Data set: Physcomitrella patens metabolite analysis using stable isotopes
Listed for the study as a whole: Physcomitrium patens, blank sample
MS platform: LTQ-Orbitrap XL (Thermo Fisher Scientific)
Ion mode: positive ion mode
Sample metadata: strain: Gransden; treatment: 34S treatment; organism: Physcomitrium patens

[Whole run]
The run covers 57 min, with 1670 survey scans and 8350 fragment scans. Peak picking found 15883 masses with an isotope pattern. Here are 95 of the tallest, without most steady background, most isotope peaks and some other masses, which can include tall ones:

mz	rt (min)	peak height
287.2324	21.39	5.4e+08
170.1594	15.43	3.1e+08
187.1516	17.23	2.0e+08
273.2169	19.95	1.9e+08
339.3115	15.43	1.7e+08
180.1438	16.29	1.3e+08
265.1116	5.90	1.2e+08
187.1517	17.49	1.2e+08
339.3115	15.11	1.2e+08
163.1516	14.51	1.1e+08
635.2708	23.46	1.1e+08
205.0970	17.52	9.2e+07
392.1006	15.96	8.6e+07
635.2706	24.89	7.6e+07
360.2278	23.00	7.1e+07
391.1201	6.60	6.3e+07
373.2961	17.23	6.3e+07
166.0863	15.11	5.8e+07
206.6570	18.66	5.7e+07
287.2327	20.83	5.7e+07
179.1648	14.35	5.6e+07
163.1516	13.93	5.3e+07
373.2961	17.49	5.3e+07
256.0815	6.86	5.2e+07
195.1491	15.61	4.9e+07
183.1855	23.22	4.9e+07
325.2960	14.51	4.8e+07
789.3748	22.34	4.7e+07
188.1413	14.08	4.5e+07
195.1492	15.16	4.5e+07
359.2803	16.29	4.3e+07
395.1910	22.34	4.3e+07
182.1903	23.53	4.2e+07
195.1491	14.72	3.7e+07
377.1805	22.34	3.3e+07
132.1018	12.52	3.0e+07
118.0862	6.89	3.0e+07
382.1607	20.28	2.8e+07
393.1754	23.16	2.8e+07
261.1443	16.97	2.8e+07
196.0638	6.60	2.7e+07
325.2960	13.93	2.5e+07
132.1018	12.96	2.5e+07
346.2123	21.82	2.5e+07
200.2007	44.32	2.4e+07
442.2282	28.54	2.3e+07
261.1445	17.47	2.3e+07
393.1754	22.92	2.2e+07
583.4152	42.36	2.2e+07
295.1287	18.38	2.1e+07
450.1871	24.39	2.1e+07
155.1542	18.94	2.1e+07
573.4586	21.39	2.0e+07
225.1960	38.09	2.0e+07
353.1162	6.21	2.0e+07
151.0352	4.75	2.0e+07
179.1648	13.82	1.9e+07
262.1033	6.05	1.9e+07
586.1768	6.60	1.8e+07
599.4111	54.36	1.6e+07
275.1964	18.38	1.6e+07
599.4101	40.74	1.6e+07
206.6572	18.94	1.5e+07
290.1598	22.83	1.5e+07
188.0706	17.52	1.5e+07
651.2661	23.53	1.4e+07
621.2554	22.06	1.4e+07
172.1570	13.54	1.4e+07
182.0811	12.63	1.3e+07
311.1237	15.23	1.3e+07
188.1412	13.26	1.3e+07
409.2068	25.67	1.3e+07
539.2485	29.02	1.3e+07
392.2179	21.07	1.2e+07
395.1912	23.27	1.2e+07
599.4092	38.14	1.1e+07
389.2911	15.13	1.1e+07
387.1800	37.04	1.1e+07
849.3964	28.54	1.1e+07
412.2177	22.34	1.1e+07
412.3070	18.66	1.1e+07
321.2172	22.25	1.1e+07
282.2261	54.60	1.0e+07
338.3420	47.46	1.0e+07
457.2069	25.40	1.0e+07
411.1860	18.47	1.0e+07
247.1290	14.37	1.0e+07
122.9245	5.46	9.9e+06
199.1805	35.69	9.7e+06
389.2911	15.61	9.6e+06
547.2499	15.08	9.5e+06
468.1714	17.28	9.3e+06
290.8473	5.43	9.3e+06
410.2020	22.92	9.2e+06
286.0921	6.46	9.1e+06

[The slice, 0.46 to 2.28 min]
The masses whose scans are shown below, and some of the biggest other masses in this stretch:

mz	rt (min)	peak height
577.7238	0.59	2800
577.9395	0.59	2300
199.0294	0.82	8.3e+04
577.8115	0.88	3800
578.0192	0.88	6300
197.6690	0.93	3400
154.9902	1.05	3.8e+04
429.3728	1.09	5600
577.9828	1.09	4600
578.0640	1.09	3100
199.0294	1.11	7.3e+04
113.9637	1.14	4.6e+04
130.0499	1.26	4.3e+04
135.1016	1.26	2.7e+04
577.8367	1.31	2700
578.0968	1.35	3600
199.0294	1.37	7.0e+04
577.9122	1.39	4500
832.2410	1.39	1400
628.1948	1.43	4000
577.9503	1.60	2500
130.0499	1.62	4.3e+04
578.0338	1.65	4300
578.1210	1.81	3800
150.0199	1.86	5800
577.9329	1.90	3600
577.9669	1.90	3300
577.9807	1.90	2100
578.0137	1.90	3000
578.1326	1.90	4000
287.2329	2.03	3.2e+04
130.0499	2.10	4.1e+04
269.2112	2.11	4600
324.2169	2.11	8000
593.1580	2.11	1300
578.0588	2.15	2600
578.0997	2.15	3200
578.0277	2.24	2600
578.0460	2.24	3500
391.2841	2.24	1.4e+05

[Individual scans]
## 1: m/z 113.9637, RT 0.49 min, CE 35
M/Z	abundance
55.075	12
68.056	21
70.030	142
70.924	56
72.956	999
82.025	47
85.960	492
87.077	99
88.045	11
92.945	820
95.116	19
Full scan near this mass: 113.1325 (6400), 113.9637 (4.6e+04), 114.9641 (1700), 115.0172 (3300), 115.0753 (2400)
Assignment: Likely inorganic or metal-containing ion. Confidence 0.65.

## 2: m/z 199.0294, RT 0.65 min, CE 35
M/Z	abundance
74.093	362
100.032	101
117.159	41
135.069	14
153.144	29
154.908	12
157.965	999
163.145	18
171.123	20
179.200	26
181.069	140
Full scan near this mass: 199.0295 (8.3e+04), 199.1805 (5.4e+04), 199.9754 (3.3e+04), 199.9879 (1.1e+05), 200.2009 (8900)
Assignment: Likely inorganic or metal-containing ion. A better scan would help confirm this. Confidence 0.77.

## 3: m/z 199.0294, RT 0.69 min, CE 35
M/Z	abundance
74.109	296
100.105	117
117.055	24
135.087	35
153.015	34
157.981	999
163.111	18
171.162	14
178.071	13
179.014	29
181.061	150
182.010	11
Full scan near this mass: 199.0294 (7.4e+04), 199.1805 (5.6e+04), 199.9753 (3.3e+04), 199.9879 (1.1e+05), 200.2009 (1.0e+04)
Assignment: Likely inorganic or metal-containing ion. A better scan would help confirm this. Confidence 0.78. The spectrum may be mixed.

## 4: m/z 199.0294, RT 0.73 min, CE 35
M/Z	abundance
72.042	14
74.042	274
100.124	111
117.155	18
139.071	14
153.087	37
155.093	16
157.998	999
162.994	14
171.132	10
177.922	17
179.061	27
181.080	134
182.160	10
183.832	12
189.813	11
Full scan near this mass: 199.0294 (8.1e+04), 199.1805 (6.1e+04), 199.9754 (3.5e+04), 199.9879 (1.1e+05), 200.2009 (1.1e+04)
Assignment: Likely inorganic or metal-containing ion. A better scan would help confirm this. Confidence 0.78. The spectrum may be mixed.

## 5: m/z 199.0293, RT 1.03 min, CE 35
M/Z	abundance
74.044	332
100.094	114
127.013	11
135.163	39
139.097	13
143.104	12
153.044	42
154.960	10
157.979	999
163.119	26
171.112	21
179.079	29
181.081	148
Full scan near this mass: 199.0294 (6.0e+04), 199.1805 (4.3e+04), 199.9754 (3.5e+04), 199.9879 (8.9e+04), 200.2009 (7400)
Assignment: Likely inorganic or metal-containing ion. A better scan would help confirm this. Confidence 0.78. The spectrum may be mixed.

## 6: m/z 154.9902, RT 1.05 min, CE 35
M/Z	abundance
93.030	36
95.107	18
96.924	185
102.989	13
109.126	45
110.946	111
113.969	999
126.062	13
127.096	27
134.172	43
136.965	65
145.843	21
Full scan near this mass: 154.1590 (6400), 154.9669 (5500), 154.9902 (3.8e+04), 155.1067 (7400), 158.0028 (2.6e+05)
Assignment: Likely inorganic or metal-containing ion. Confidence 0.65.

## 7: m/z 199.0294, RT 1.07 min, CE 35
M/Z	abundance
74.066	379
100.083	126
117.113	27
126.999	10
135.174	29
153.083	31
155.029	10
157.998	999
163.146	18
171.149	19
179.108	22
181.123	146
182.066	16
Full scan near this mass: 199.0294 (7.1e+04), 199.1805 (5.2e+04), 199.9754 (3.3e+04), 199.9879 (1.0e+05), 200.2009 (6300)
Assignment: Likely inorganic or metal-containing ion. A better scan would help confirm this. Confidence 0.78. The spectrum may be mixed.

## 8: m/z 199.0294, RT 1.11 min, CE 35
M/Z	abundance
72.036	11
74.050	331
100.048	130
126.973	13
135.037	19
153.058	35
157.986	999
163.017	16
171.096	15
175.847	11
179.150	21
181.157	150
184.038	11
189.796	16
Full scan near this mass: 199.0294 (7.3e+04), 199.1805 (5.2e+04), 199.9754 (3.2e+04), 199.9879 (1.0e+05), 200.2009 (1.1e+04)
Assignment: Likely inorganic or metal-containing ion. A better scan would help confirm this. Confidence 0.78. The spectrum may be mixed.

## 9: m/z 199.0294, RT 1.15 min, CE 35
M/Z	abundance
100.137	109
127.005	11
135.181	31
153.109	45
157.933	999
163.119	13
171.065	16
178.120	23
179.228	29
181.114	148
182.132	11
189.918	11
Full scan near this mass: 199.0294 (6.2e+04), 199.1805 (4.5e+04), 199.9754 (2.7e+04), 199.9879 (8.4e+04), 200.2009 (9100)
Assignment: Likely inorganic or metal-containing ion. A better scan would help confirm this. Confidence 0.78. The spectrum may be mixed.

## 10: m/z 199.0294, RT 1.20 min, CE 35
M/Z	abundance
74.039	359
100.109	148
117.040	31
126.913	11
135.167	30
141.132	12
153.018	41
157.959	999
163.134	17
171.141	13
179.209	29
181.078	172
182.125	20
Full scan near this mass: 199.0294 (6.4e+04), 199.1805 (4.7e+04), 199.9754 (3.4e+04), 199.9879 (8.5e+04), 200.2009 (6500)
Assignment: Likely inorganic or metal-containing ion. A better scan would help confirm this. Confidence 0.78. The spectrum may be mixed.

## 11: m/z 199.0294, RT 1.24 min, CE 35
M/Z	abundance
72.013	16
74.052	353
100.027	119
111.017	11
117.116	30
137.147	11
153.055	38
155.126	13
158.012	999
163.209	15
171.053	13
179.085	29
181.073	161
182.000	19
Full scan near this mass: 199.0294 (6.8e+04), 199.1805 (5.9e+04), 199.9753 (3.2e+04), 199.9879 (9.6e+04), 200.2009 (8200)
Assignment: Likely inorganic or metal-containing ion. A better scan would help confirm this. Confidence 0.78. The spectrum may be mixed.

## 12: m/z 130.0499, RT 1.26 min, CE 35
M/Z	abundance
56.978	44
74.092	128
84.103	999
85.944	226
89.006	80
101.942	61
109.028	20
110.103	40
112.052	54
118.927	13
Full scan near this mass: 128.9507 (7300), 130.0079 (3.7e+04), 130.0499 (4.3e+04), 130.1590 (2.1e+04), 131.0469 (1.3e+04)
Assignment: Ion formula probably C5H8NO3+. Much of the strong signal is not assigned to this ion. The spectrum may be mixed.

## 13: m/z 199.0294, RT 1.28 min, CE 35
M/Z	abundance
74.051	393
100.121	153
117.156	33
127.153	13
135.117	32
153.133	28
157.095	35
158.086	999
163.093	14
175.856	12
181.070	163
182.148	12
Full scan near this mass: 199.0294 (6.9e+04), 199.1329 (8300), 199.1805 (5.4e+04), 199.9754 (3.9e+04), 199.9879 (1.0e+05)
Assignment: Likely inorganic or metal-containing ion. A better scan would help confirm this. Confidence 0.78. The spectrum may be mixed.

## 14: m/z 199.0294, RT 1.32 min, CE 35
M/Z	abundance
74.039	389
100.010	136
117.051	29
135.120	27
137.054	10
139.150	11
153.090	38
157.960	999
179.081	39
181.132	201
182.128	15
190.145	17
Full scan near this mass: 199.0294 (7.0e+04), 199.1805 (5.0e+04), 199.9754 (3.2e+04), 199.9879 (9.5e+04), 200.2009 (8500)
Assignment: Likely inorganic or metal-containing ion. A better scan would help confirm this. Confidence 0.78. The spectrum may be mixed.

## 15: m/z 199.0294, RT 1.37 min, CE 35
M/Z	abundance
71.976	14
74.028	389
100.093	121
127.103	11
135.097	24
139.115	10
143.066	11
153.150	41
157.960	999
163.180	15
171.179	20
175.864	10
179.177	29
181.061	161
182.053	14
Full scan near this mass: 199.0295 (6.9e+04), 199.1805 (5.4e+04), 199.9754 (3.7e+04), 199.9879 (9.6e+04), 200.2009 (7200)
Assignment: Likely inorganic or metal-containing ion. A better scan would help confirm this. Confidence 0.78. The spectrum may be mixed.

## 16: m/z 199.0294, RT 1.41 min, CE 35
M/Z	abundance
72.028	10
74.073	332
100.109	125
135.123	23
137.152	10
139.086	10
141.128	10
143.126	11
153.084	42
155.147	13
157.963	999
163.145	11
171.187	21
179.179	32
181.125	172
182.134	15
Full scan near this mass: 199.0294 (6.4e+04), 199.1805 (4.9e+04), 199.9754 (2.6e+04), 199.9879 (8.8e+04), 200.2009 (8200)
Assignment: Likely inorganic or metal-containing ion. A better scan would help confirm this. Confidence 0.78. The spectrum may be mixed.

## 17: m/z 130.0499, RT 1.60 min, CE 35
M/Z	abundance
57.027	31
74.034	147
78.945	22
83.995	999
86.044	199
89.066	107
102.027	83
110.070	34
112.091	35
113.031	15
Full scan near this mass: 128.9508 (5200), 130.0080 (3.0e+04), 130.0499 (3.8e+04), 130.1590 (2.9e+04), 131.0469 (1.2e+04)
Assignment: Ion formula probably C5H8NO3+. Much of the strong signal is not assigned to this ion. The spectrum may be mixed.

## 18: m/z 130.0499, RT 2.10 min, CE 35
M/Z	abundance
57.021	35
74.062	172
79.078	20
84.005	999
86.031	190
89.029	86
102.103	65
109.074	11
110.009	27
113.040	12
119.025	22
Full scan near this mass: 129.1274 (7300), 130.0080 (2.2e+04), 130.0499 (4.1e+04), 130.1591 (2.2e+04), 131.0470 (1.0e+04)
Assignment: Ion formula probably C5H8NO3+. Much of the strong signal is not assigned to this ion. The spectrum may be mixed.

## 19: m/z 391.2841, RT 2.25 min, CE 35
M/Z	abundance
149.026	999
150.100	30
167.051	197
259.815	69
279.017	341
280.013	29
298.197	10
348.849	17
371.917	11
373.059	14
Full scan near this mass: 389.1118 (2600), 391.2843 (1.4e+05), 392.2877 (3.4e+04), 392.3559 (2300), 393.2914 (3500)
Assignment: Ion formula probably C24H39O4+. Much of the strong signal is not assigned to this ion.

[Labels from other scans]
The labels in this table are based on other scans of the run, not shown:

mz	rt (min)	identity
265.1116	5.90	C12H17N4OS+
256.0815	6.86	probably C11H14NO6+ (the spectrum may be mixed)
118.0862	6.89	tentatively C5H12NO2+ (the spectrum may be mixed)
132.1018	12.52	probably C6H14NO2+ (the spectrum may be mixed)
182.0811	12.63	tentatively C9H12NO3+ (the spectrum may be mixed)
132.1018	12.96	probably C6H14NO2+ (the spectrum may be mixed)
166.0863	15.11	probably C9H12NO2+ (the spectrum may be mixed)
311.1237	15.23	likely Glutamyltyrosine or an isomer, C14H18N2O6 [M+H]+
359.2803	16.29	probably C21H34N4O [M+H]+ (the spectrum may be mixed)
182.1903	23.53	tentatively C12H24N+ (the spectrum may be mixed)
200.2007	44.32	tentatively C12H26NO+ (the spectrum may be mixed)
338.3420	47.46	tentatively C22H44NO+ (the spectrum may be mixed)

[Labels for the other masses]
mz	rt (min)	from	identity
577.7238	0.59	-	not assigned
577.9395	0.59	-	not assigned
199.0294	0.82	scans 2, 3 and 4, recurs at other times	probably an inorganic or metal-containing ion (perhaps background, or a peak's tail)
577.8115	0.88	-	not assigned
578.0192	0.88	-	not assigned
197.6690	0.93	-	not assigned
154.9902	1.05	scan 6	probably an inorganic or metal-containing ion
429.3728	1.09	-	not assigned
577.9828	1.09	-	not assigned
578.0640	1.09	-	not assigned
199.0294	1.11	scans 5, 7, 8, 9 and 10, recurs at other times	probably an inorganic or metal-containing ion (perhaps background, or a peak's tail)
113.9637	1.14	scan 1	probably an inorganic or metal-containing ion
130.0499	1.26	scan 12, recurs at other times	tentatively C5H8NO3+ (the spectrum may be mixed) (perhaps background, or a peak's tail)
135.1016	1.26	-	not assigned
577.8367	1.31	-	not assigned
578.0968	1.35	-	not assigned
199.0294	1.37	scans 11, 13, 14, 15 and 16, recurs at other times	probably an inorganic or metal-containing ion (perhaps background, or a peak's tail)
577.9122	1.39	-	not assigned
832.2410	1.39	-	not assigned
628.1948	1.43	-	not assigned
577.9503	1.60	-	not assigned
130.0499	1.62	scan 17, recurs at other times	tentatively C5H8NO3+ (the spectrum may be mixed) (perhaps background, or a peak's tail)
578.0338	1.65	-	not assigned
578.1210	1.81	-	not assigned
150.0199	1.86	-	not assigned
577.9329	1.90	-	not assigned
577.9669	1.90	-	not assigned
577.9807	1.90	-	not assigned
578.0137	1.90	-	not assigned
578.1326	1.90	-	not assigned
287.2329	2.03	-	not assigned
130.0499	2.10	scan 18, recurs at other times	tentatively C5H8NO3+ (the spectrum may be mixed) (perhaps background, or a peak's tail)
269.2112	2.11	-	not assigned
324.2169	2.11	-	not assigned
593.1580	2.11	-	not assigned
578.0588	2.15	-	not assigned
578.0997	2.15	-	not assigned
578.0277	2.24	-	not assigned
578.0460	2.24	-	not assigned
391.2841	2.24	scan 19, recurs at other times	tentatively C24H39O4+ (the spectrum may be mixed) (perhaps background, or a peak's tail)
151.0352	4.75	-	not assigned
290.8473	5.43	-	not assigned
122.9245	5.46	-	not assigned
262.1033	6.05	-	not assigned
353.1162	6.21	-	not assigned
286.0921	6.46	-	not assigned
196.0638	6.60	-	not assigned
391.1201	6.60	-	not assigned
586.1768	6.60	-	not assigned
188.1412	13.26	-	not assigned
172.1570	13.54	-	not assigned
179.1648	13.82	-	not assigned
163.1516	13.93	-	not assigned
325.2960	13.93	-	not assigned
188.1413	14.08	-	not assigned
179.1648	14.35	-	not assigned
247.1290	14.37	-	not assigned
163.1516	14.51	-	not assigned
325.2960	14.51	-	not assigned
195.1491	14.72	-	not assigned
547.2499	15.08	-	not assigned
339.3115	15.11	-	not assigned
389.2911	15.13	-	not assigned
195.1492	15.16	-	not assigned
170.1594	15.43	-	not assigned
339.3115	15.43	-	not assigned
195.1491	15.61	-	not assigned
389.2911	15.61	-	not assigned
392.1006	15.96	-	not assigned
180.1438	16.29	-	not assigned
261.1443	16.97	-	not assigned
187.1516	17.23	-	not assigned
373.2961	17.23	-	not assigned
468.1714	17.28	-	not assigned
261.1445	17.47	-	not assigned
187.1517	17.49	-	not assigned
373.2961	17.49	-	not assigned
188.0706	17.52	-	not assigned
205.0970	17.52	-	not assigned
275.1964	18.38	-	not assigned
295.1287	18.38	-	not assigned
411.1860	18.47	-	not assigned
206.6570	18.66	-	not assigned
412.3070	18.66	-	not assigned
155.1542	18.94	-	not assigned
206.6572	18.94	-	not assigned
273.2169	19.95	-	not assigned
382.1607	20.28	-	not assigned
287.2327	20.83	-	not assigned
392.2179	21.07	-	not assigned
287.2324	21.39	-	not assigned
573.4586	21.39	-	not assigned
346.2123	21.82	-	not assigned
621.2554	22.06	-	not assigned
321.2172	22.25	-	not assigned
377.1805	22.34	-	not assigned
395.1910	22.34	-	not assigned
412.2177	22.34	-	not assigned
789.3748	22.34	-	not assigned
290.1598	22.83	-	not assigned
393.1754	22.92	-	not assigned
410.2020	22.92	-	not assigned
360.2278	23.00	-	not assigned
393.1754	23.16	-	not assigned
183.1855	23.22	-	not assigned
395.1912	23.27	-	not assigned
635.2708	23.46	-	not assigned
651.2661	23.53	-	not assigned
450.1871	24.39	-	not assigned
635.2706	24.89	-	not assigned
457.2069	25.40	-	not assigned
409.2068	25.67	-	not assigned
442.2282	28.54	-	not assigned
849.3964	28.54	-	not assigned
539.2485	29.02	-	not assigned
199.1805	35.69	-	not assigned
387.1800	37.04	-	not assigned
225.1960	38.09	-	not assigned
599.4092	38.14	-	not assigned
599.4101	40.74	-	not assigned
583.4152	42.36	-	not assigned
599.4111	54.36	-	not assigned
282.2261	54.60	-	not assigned